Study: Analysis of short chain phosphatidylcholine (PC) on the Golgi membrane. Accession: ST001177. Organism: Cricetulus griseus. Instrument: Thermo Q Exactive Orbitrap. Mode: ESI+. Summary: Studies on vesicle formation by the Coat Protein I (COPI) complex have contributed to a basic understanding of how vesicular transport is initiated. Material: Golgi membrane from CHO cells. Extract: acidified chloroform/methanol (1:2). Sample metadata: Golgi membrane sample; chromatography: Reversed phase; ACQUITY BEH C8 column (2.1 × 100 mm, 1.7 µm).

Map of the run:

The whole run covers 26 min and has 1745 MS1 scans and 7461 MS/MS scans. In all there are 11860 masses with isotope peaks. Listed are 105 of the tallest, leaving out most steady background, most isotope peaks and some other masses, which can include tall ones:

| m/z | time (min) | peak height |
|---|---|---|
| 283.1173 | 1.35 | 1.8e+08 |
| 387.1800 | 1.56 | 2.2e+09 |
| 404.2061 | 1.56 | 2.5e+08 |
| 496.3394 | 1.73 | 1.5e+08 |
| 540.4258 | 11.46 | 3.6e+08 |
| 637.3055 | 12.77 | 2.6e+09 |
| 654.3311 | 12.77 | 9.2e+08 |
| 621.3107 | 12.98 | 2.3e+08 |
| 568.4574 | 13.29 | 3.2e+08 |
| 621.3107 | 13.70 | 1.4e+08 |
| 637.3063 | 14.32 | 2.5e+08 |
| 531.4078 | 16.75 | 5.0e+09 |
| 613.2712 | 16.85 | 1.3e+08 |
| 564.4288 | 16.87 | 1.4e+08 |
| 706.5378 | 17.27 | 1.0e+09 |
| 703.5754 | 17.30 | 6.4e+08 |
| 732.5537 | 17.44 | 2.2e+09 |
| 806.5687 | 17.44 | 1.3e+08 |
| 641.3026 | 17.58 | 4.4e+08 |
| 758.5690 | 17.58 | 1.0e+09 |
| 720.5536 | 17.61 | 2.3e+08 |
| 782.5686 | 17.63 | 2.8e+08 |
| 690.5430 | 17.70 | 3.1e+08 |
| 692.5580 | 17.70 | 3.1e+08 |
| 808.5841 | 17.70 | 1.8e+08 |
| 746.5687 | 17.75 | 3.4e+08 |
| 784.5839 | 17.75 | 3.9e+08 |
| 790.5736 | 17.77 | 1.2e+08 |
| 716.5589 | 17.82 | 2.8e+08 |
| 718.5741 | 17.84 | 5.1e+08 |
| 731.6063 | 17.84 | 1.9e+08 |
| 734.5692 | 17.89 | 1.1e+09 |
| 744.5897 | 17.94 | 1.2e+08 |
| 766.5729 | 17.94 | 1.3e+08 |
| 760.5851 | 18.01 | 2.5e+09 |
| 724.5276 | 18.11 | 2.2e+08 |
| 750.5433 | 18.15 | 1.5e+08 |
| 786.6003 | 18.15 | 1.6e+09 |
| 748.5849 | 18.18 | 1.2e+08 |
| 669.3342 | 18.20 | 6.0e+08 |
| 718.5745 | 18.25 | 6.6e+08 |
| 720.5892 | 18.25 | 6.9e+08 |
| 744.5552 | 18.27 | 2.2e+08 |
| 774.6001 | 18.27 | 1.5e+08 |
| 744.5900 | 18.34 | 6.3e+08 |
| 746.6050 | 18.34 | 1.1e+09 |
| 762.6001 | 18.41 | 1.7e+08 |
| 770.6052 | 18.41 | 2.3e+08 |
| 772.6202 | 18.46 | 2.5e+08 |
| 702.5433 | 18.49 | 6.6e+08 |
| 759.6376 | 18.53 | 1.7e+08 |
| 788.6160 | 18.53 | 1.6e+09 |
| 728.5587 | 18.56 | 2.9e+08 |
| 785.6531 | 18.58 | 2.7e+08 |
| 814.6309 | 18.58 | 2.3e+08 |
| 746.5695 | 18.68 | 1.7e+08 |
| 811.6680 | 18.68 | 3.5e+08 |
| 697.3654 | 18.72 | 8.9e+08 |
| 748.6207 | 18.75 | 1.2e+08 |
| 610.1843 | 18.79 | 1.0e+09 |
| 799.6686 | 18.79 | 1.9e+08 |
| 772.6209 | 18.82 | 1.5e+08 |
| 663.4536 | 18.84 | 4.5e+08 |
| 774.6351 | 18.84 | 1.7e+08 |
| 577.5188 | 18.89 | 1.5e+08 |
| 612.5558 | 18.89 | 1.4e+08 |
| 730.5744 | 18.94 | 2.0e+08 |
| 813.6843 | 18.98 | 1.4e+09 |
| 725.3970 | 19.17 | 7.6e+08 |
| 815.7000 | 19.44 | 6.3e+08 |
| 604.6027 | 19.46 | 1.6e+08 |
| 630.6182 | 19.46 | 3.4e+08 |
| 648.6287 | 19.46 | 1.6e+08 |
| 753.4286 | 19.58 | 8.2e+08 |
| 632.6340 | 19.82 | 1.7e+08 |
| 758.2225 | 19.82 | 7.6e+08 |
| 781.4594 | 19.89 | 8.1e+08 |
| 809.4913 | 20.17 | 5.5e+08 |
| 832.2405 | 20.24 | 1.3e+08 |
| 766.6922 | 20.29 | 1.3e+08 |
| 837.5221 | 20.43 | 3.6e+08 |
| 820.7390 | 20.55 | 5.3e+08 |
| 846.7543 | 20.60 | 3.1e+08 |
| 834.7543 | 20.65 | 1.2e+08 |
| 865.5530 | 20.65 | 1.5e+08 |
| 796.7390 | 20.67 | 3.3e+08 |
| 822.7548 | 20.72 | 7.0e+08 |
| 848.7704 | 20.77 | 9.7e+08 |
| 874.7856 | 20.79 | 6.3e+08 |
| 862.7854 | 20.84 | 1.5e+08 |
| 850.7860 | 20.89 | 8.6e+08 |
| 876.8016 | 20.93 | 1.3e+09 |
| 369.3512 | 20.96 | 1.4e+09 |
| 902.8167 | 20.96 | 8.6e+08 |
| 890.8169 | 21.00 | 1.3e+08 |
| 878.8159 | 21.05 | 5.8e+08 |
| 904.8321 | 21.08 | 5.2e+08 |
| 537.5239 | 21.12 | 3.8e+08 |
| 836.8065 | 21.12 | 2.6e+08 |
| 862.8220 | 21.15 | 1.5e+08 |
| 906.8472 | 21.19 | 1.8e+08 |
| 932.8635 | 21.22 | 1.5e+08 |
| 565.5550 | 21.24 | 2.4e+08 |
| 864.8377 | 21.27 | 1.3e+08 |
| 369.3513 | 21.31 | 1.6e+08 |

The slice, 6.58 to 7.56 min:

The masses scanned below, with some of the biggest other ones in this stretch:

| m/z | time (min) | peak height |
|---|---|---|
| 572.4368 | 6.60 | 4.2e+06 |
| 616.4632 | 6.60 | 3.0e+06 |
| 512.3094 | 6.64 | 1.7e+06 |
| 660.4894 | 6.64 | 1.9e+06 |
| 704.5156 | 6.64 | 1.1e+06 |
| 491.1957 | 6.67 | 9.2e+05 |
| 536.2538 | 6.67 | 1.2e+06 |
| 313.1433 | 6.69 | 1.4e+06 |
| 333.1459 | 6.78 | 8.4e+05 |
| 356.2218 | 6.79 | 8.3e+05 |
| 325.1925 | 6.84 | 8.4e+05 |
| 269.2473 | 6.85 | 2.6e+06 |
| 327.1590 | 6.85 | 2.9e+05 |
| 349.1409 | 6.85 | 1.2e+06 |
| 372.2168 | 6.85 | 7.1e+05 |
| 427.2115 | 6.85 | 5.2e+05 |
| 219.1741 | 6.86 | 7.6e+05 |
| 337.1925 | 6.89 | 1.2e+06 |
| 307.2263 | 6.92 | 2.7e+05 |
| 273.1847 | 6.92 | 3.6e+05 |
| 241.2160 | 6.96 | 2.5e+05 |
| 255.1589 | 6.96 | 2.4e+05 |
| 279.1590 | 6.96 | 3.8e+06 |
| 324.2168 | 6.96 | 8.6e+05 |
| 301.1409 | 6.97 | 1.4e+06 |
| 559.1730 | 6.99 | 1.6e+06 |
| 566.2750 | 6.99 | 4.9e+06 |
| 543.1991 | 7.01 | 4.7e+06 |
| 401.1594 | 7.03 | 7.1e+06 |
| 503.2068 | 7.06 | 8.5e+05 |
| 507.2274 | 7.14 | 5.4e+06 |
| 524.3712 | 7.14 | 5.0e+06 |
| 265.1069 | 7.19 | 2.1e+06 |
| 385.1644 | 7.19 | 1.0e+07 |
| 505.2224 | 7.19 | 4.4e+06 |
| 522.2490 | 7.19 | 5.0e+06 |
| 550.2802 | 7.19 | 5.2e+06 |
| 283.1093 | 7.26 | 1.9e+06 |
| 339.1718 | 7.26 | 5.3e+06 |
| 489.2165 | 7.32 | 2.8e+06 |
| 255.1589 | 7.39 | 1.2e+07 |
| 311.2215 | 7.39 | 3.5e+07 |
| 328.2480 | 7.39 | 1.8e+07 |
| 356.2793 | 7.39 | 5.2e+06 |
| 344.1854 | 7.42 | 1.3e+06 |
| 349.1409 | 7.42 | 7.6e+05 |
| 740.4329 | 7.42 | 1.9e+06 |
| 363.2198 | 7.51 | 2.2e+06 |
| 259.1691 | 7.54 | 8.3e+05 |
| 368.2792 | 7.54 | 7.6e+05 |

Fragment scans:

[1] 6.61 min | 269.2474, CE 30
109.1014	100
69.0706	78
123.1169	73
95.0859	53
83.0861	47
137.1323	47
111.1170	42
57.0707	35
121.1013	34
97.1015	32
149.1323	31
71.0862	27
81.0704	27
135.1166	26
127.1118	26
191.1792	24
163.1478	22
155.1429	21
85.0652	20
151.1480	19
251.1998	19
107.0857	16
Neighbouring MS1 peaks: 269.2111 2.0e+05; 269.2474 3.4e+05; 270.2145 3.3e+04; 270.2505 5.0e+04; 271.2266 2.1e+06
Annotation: C17H33O2+; most likely C17H32O2 as [M+H]+. No structure assigned.
Structure candidates for C17H32O2 [M+H]+, most likely first: 0.16 CC(O)CC1C(C)(O)CCC2C(C)(C)CCCC21C; 0.84 something else
Peak assignments: 191.1792 C14H23+; 155.1429 C10H19O+ (C7H14O lost); 151.1480 C11H19+ (C6H14O2 lost); 137.1323 C10H17+ (C7H16O2 lost); 135.1166 C10H15+; 127.1118 C8H15O+ (C9H18O lost); 121.1013 C9H13+; 111.1170 C8H15+ (C9H18O2 lost); 109.1014 C8H13+ (C9H20O2 lost); 107.0857 C8H11+; 97.1015 C7H13+ (C10H20O2 lost); 95.0859 C7H11+ (C10H22O2 lost); 85.0652 C5H9O+ (C12H24O lost); 83.0861 C6H11+ (C11H22O2 lost); 81.0704 C6H9+ (C11H24O2 lost); 71.0862 C5H11+ (C12H22O2 lost); 69.0706 C5H9+; 57.0707 C4H9+

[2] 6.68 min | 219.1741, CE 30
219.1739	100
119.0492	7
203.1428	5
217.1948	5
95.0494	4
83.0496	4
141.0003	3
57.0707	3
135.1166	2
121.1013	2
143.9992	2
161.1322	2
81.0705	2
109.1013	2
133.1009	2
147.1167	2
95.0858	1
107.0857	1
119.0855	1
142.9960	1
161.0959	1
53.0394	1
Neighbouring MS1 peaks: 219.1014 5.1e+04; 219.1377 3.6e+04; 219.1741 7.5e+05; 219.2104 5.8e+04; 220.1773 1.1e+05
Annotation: The ion is C15H23O+.
Peak assignments: 219.1739 precursor; 203.1428 C14H19O+ (CH4 lost); 161.1322 C12H17+ (C3H6O lost); 161.0959 C11H13O+ (C4H10 lost); 147.1167 C11H15+ (C4H8O lost); 135.1166 C10H15+ (C5H8O lost); 133.1009 C10H13+ (C5H10O lost); 121.1013 C9H13+ (C6H10O lost); 119.0855 C9H11+ (C6H12O lost); 119.0492 C8H7O+ (C7H16 lost); 109.1013 C8H13+ (C7H10O lost); 107.0857 C8H11+ (C7H12O lost); 95.0858 C7H11+ (C8H12O lost); 95.0494 C6H7O+ (C9H16 lost); 83.0496 C5H7O+ (C10H16 lost); 81.0705 C6H9+ (C9H14O lost); 57.0707 C4H9+ (C11H14O lost); 53.0394 C4H5+ (C11H18O lost)

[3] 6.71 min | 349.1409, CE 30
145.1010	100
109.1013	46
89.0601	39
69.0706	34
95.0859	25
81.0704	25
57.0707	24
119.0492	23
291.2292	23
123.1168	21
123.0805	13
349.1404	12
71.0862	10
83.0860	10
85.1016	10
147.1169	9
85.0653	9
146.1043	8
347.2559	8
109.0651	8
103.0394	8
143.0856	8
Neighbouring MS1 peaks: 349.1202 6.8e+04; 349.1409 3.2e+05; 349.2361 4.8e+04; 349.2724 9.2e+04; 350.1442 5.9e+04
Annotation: C20H22NaO4+; most likely C20H22O4 as [M+Na]+. No structure assigned.
Structure candidates for C20H22O4 [M+Na]+, most likely first: 0.10 2-[4-[4-[4-(carboxymethyl)phenyl]butyl]phenyl]acetic acid, O=C(O)Cc1ccc(CCCCc2ccc(CC(=O)O)cc2)cc1; 0.90 something else
Peak assignments: 349.1404 precursor; 147.1169 C11H15+; 145.1010 C11H13+; 143.0856 C11H11+; 123.0805 C8H11O+; 119.0492 C8H7O+; 109.1013 C8H13+; 109.0651 C7H9O+; 103.0394 C4H7O3+; 95.0859 C7H11+; 85.1016 C6H13+; 85.0653 C5H9O+; 83.0860 C6H11+; 81.0704 C6H9+; 71.0862 C5H11+; 69.0706 C5H9+; 57.0707 C4H9+

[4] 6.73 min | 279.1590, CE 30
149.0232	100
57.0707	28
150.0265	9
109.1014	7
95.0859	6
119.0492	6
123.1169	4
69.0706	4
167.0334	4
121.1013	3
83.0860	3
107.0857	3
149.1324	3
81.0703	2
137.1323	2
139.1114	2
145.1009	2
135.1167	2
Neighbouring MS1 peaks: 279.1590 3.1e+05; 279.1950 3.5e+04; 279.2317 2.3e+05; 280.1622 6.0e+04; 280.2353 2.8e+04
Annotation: [M+H]+ of C16H22O4; a weak lead is Dibutyl phthalate, CCCCOC(=O)c1ccccc1C(=O)OCCCC or something close to it. Likely class: Benzene and substituted derivatives.
Peak assignments: 167.0334 C8H7O4+ (C8H16 lost); 149.0232 C8H5O3+ (C8H18O lost); 119.0492 C8H7O+ (C8H16O3 lost); 109.1014 C8H13+ (C8H10O4 lost); 95.0859 C7H11+ (C9H12O4 lost); 69.0706 C5H9+; 57.0707 C4H9+

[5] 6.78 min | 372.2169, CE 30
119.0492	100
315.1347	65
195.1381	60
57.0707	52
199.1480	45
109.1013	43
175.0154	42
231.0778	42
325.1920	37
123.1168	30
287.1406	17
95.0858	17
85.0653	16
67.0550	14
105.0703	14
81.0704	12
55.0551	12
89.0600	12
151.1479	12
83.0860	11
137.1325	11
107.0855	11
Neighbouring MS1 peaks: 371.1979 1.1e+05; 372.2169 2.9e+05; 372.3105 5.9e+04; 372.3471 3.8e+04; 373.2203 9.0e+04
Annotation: Best ion formula, uncertain: C22H30NO4+.
Peak assignments: 199.1480 C15H19+ (C7H11NO4 lost); 195.1381 C12H19O2+ (C10H11NO2 lost); 151.1479 C11H19+; 137.1325 C10H17+; 119.0492 C8H7O+; 109.1013 C8H13+; 107.0855 C8H11+; 105.0703 C8H9+; 95.0858 C7H11+; 85.0653 C5H9O+; 83.0860 C6H11+; 81.0704 C6H9+; 67.0550 C5H7+; 57.0707 C4H9+; 55.0551 C4H7+

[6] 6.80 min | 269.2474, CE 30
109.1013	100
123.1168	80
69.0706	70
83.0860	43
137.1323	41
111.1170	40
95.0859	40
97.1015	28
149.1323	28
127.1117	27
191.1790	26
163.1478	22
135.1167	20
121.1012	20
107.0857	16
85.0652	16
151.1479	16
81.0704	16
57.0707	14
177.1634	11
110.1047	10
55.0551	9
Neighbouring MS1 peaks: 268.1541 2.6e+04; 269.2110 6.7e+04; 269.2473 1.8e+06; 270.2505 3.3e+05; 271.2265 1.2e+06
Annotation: C17H33O2+; most likely C17H32O2 as [M+H]+. No structure assigned.
Structure candidates for C17H32O2 [M+H]+, most likely first: 0.16 CC(O)CC1C(C)(O)CCC2C(C)(C)CCCC21C; 0.84 something else
Peak assignments: 191.1790 C14H23+; 151.1479 C11H19+ (C6H14O2 lost); 137.1323 C10H17+ (C7H16O2 lost); 135.1167 C10H15+; 127.1117 C8H15O+ (C9H18O lost); 121.1012 C9H13+; 111.1170 C8H15+ (C9H18O2 lost); 109.1013 C8H13+ (C9H20O2 lost); 107.0857 C8H11+; 97.1015 C7H13+ (C10H20O2 lost); 95.0859 C7H11+ (C10H22O2 lost); 85.0652 C5H9O+ (C12H24O lost); 83.0860 C6H11+ (C11H22O2 lost); 81.0704 C6H9+ (C11H24O2 lost); 69.0706 C5H9+; 57.0707 C4H9+; 55.0551 C4H7+

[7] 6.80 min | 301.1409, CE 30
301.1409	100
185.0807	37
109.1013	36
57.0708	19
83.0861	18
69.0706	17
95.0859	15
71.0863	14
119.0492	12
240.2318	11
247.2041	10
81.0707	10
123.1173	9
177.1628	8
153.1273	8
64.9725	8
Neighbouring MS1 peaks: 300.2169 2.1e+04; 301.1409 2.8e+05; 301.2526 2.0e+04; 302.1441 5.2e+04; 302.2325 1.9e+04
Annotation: Comes out with scan 4, and the two masses fit one molecule, C16H22O4, as [M+H]+ there and [M+Na]+ here. So this ion is probably C16H22NaO4+.
Peak assignments: 301.1409 precursor; 185.0807 C9H13O4+ (C7H9Na lost); 153.1273 C10H17O+ (C6H5NaO3 lost); 119.0492 C8H7O+ (C8H15NaO3 lost); 109.1013 C8H13+ (C8H9NaO4 lost); 95.0859 C7H11+; 83.0861 C6H11+; 81.0707 C6H9+; 71.0863 C5H11+; 69.0706 C5H9+; 57.0708 C4H9+

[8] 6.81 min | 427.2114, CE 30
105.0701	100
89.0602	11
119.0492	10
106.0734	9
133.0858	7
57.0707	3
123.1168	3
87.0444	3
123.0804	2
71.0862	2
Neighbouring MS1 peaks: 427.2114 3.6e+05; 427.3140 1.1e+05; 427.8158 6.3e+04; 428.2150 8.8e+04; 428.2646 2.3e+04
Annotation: The ion is best explained as C25H31O6+.
Peak assignments: 119.0492 C8H7O+; 105.0701 C8H9+

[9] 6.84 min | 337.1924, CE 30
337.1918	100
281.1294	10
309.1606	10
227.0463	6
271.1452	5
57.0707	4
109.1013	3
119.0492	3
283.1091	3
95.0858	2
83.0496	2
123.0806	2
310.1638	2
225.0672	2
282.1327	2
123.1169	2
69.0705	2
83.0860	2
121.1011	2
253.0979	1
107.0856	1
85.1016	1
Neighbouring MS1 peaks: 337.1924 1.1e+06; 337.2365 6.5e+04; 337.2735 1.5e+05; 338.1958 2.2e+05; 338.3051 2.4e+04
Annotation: Best ion formula, uncertain: C21H25N2O2+.
Peak assignments: 337.1918 precursor; 309.1606 C19H21N2O2+ (C2H4 lost); 281.1294 C17H17N2O2+ (C4H8 lost); 271.1452 C16H19N2O2+ (C5H6 lost); 253.0979 C15H13N2O2+ (C6H12 lost); 225.0672 C13H9N2O2+ (C8H16 lost); 123.0806 C8H11O+; 121.1011 C9H13+; 119.0492 C8H7O+; 109.1013 C8H13+; 107.0856 C8H11+; 95.0858 C7H11+; 85.1016 C6H13+; 83.0860 C6H11+; 83.0496 C5H7O+; 69.0705 C5H9+; 57.0707 C4H9+

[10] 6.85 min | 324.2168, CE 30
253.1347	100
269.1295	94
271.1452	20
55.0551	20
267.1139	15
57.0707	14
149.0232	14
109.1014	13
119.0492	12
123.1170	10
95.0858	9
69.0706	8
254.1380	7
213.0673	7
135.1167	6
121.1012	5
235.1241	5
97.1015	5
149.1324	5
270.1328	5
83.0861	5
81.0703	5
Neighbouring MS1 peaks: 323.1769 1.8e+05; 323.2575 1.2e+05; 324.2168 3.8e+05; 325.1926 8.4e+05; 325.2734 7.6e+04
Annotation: Best ion formula, uncertain: C18H30NO4+. Much of the strong signal is not assigned to this ion.

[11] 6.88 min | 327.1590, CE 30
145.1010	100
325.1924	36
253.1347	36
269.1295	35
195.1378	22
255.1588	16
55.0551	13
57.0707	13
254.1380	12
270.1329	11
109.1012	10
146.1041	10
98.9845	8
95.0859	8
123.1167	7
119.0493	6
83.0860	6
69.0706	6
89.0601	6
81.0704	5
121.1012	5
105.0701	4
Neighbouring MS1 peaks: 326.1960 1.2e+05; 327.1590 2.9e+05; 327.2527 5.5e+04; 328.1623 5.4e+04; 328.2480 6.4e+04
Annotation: Elutes with scan 3, and together they fit one molecule, C20H22O4, as [M+Na]+ there and [M+H]+ here. That would make the ion C20H23O4+.
Peak assignments: 195.1378 C12H19O2+ (C8H4O2 lost); 145.1010 C11H13+ (C9H10O4 lost); 121.1012 C9H13+; 119.0493 C8H7O+; 109.1012 C8H13+; 105.0701 C8H9+; 95.0859 C7H11+; 83.0860 C6H11+; 81.0704 C6H9+; 69.0706 C5H9+; 57.0707 C4H9+; 55.0551 C4H7+

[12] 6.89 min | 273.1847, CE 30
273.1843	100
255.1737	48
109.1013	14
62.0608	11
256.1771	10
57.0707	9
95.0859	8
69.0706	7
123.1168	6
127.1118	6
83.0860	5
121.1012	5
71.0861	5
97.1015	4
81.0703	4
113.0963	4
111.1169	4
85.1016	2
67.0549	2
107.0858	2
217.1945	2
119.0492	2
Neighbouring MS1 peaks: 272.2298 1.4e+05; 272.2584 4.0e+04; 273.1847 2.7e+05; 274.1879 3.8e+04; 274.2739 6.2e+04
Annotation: C18H25O2+; most likely C18H24O2 as [M+H]+. No structure assigned.

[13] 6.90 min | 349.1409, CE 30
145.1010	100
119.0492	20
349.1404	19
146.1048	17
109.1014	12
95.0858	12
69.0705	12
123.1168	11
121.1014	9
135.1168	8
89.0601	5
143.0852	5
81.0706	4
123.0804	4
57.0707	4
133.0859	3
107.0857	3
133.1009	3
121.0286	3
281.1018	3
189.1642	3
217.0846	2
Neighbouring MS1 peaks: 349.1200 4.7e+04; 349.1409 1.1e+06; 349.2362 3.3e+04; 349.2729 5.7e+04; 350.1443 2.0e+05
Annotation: C20H22NaO4+; most likely C20H22O4 as [M+Na]+. No structure assigned.
Structure candidates for C20H22O4 [M+Na]+, most likely first: 0.10 2-[4-[4-[4-(carboxymethyl)phenyl]butyl]phenyl]acetic acid, O=C(O)Cc1ccc(CCCCc2ccc(CC(=O)O)cc2)cc1; 0.90 something else
Peak assignments: 349.1404 precursor; 145.1010 C11H13+; 143.0852 C11H11+; 135.1168 C10H15+; 121.1014 C9H13+; 119.0492 C8H7O+; 109.1014 C8H13+; 95.0858 C7H11+; 81.0706 C6H9+; 69.0705 C5H9+

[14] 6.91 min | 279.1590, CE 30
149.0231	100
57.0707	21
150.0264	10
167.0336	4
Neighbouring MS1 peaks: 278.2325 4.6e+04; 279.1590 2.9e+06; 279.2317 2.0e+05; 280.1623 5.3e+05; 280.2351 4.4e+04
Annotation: [M+H]+ of C16H22O4; a weak lead is Dibutyl phthalate, CCCCOC(=O)c1ccccc1C(=O)OCCCC or something close to it. Likely class: Benzene and substituted derivatives.
Peak assignments: 167.0336 C8H7O4+ (C8H16 lost); 149.0231 C8H5O3+ (C8H18O lost); 57.0707 C4H9+

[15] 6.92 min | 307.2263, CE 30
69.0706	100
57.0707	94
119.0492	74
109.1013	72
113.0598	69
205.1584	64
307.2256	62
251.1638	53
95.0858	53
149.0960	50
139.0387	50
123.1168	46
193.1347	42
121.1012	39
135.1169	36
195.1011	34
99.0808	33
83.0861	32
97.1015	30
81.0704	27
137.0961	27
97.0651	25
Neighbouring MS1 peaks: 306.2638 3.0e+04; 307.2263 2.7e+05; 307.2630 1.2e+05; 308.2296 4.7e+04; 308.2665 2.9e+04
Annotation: C19H31O3+; most likely C19H30O3 as [M+H]+. No structure assigned.
Peak assignments: 307.2256 precursor; 251.1638 C15H23O3+ (C4H8 lost); 205.1584 C14H21O+ (C5H10O2 lost); 195.1011 C11H15O3+ (C8H16 lost); 149.0960 C10H13O+ (C9H18O2 lost); 139.0387 C7H7O3+ (C12H24 lost); 137.0961 C9H13O+ (C10H18O2 lost); 135.1169 C10H15+ (C9H16O3 lost); 121.1012 C9H13+ (C10H18O3 lost); 119.0492 C8H7O+ (C11H24O2 lost); 113.0598 C6H9O2+ (C13H22O lost); 109.1013 C8H13+ (C11H18O3 lost); 99.0808 C6H11O+; 97.1015 C7H13+; 97.0651 C6H9O+; 95.0858 C7H11+; 83.0861 C6H11+; 81.0704 C6H9+; 69.0706 C5H9+; 57.0707 C4H9+

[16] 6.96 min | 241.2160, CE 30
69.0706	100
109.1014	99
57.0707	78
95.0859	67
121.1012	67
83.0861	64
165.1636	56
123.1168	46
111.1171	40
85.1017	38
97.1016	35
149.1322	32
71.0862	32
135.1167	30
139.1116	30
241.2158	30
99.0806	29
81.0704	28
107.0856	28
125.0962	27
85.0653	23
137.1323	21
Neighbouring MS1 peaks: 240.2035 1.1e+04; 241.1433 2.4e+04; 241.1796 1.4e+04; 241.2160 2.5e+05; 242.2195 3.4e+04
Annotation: The ion is C15H29O2+.
Peak assignments: 241.2158 precursor; 165.1636 C12H21+ (C3H8O2 lost); 139.1116 C9H15O+ (C6H14O lost); 137.1323 C10H17+ (C5H12O2 lost); 125.0962 C8H13O+ (C7H16O lost); 121.1012 C9H13+; 111.1171 C8H15+ (C7H14O2 lost); 109.1014 C8H13+ (C7H16O2 lost); 107.0856 C8H11+; 99.0806 C6H11O+ (C9H18O lost); 97.1016 C7H13+ (C8H16O2 lost); 95.0859 C7H11+ (C8H18O2 lost); 85.1017 C6H13+ (C9H16O2 lost); 85.0653 C5H9O+ (C10H20O lost); 83.0861 C6H11+ (C9H18O2 lost); 81.0704 C6H9+ (C9H20O2 lost); 71.0862 C5H11+ (C10H18O2 lost); 69.0706 C5H9+ (C10H20O2 lost); 57.0707 C4H9+ (C11H20O2 lost)

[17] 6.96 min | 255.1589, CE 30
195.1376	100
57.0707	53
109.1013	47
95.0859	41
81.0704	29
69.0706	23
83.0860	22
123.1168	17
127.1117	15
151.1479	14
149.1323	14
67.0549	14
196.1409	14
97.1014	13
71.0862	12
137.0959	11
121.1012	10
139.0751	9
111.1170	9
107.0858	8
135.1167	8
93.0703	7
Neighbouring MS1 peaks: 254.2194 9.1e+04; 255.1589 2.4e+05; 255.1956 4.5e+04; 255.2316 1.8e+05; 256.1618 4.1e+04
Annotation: The ion is C14H23O4+.
Peak assignments: 195.1376 C12H19O2+ (C2H4O2 lost); 151.1479 C11H19+ (C3H4O4 lost); 149.1323 C11H17+ (C3H6O4 lost); 139.0751 C8H11O2+ (C6H12O2 lost); 137.0959 C9H13O+ (C5H10O3 lost); 135.1167 C10H15+ (C4H8O4 lost); 127.1117 C8H15O+ (C6H8O3 lost); 121.1012 C9H13+ (C5H10O4 lost); 111.1170 C8H15+ (C6H8O4 lost); 109.1013 C8H13+ (C6H10O4 lost); 107.0858 C8H11+ (C6H12O4 lost); 97.1014 C7H13+ (C7H10O4 lost); 95.0859 C7H11+ (C7H12O4 lost); 93.0703 C7H9+ (C7H14O4 lost); 83.0860 C6H11+ (C8H12O4 lost); 81.0704 C6H9+ (C8H14O4 lost); 71.0862 C5H11+ (C9H12O4 lost); 69.0706 C5H9+ (C9H14O4 lost); 67.0549 C5H7+ (C9H16O4 lost); 57.0707 C4H9+ (C10H14O4 lost)

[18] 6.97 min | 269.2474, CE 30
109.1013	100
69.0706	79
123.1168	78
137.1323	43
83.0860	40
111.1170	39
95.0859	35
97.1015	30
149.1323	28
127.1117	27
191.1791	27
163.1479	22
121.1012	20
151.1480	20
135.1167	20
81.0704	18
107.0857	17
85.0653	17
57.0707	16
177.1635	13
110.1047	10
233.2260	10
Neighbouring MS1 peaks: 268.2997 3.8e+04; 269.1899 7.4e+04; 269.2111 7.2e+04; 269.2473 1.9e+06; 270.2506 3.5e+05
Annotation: C17H33O2+; most likely C17H32O2 as [M+H]+. No structure assigned.
Structure candidates for C17H32O2 [M+H]+, most likely first: 0.16 CC(O)CC1C(C)(O)CCC2C(C)(C)CCCC21C; 0.84 something else
Peak assignments: 233.2260 C17H29+ (2 H2O lost); 191.1791 C14H23+; 151.1480 C11H19+ (C6H14O2 lost); 137.1323 C10H17+ (C7H16O2 lost); 135.1167 C10H15+; 127.1117 C8H15O+ (C9H18O lost); 121.1012 C9H13+; 111.1170 C8H15+ (C9H18O2 lost); 109.1013 C8H13+ (C9H20O2 lost); 107.0857 C8H11+; 97.1015 C7H13+ (C10H20O2 lost); 95.0859 C7H11+ (C10H22O2 lost); 85.0653 C5H9O+ (C12H24O lost); 83.0860 C6H11+ (C11H22O2 lost); 81.0704 C6H9+ (C11H24O2 lost); 69.0706 C5H9+; 57.0707 C4H9+

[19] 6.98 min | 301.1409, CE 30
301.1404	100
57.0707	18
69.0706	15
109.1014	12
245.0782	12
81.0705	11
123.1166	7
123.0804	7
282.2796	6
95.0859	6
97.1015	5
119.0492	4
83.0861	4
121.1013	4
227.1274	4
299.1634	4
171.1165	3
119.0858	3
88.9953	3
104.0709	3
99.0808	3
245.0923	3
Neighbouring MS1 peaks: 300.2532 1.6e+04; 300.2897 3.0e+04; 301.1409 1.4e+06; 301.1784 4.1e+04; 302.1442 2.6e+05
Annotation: This mass peaks at the same time as that of scan 4, and together they fit one molecule, C16H22O4, as [M+H]+ there and [M+Na]+ here. That would make the ion C16H22NaO4+.
Peak assignments: 301.1404 precursor; 245.0782 C12H14NaO4+ (C4H8 lost); 227.1274 C12H19O4+ (C4H3Na lost); 171.1165 C13H15+ (C3H7NaO4 lost); 123.0804 C8H11O+ (C8H11NaO3 lost); 121.1013 C9H13+ (C7H9NaO4 lost); 119.0858 C9H11+ (C7H11NaO4 lost); 119.0492 C8H7O+ (C8H15NaO3 lost); 109.1014 C8H13+ (C8H9NaO4 lost); 99.0808 C6H11O+; 97.1015 C7H13+; 95.0859 C7H11+; 83.0861 C6H11+; 81.0705 C6H9+; 69.0706 C5H9+; 57.0707 C4H9+

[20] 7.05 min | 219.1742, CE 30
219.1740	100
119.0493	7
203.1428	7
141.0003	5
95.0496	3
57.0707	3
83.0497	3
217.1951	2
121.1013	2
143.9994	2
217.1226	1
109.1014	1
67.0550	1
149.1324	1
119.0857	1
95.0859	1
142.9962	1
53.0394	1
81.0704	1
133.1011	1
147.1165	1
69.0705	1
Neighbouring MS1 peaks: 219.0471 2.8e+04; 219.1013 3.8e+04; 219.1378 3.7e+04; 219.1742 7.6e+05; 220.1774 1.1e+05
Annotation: The ion is C15H23O+.
Peak assignments: 219.1740 precursor; 203.1428 C14H19O+ (CH4 lost); 149.1324 C11H17+ (C4H6O lost); 147.1165 C11H15+ (C4H8O lost); 133.1011 C10H13+ (C5H10O lost); 121.1013 C9H13+ (C6H10O lost); 119.0857 C9H11+ (C6H12O lost); 119.0493 C8H7O+ (C7H16 lost); 109.1014 C8H13+ (C7H10O lost); 95.0859 C7H11+ (C8H12O lost); 95.0496 C6H7O+ (C9H16 lost); 83.0497 C5H7O+ (C10H16 lost); 81.0704 C6H9+ (C9H14O lost); 69.0705 C5H9+ (C10H14O lost); 67.0550 C5H7+ (C10H16O lost); 57.0707 C4H9+ (C11H14O lost); 53.0394 C4H5+ (C11H18O lost)

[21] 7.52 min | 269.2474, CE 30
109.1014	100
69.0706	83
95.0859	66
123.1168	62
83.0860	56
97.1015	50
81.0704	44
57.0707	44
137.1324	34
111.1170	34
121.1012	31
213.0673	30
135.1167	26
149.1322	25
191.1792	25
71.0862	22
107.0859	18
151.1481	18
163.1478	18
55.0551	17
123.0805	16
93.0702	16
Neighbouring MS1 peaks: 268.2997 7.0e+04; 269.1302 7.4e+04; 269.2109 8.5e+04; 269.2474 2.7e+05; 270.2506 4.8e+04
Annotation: C17H33O2+; most likely C17H32O2 as [M+H]+. No structure assigned.
Structure candidates for C17H32O2 [M+H]+, most likely first: 0.16 CC(O)CC1C(C)(O)CCC2C(C)(C)CCCC21C; 0.84 something else
Peak assignments: 191.1792 C14H23+; 151.1481 C11H19+ (C6H14O2 lost); 137.1324 C10H17+ (C7H16O2 lost); 135.1167 C10H15+; 123.0805 C8H11O+; 121.1012 C9H13+; 111.1170 C8H15+ (C9H18O2 lost); 109.1014 C8H13+ (C9H20O2 lost); 107.0859 C8H11+; 97.1015 C7H13+ (C10H20O2 lost); 95.0859 C7H11+ (C10H22O2 lost); 93.0702 C7H9+; 83.0860 C6H11+ (C11H22O2 lost); 81.0704 C6H9+ (C11H24O2 lost); 71.0862 C5H11+ (C12H22O2 lost); 69.0706 C5H9+; 57.0707 C4H9+; 55.0551 C4H7+

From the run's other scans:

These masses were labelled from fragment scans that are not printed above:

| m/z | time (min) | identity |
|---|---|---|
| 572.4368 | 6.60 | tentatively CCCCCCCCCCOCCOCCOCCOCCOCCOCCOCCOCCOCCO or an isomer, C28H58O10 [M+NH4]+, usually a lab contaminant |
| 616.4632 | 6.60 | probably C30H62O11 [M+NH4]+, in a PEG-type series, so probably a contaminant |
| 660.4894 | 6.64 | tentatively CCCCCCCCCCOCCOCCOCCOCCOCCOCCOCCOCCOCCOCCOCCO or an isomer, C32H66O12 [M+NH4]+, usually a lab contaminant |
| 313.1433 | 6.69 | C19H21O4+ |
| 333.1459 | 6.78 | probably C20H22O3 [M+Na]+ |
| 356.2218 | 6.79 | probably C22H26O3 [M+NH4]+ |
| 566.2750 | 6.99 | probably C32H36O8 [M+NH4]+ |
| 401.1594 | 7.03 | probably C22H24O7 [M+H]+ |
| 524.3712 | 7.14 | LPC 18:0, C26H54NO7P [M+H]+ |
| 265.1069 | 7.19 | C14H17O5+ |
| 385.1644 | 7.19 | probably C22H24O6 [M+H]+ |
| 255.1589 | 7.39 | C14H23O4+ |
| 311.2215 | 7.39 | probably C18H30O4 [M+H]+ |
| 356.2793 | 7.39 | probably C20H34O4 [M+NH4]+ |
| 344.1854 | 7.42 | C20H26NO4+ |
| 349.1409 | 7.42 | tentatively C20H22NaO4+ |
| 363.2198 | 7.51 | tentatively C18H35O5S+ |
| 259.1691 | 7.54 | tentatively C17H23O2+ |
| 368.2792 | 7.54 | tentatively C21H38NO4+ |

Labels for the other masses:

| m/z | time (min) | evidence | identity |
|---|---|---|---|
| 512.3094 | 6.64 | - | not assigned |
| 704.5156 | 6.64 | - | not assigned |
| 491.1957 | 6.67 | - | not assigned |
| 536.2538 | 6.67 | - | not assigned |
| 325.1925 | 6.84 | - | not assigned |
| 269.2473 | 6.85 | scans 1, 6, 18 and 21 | probably C17H32O2 [M+H]+ |
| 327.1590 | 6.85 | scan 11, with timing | probably [M+H]+ of the molecule that gives 349.1409 (C20H22O4) |
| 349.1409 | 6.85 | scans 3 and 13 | probably C20H22O4 [M+Na]+ |
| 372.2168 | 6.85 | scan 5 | tentatively C22H30NO4+ |
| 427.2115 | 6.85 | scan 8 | C25H31O6+ |
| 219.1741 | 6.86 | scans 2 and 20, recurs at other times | C15H23O+ (perhaps background, or a peak's tail) |
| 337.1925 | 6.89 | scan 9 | tentatively C21H25N2O2+ |
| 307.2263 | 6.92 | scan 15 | probably C19H30O3 [M+H]+ |
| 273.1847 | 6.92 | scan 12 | probably C18H24O2 [M+H]+ |
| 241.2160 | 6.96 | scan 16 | C15H29O2+ |
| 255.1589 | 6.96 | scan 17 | C14H23O4+ |
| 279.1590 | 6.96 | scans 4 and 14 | tentatively Dibutyl phthalate or an isomer, C16H22O4 [M+H]+, usually a lab contaminant |
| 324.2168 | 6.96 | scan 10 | tentatively C18H30NO4+ (the spectrum may be mixed) |
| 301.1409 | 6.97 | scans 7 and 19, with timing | probably [M+Na]+ of the molecule that gives 279.1590 (tentatively Dibutyl phthalate or an isomer), usually a lab contaminant |
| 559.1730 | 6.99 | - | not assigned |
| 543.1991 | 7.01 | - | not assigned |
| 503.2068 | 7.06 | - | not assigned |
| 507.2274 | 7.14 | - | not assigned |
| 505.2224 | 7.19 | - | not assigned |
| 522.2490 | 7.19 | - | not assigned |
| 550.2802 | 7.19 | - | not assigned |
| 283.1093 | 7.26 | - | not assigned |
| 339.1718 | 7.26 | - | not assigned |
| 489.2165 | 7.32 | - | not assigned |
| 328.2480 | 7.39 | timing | probably [M+NH4]+ of the molecule that gives 311.2215 (C18H30O4) |
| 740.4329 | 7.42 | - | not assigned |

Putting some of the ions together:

- At 6.85 min, 2 masses probably come from one molecule, C20H22O4: 349.1409 [M+Na]+ and 327.1590 [M+H]+.
- At 6.96 min, 2 masses probably come from one molecule, tentatively Dibutyl phthalate or an isomer (C16H22O4), usually a lab contaminant: 279.1590 [M+H]+ and 301.1409 [M+Na]+.
- At 7.39 min, 2 masses probably come from one molecule, C18H30O4: 311.2215 [M+H]+ and 328.2480 [M+NH4]+.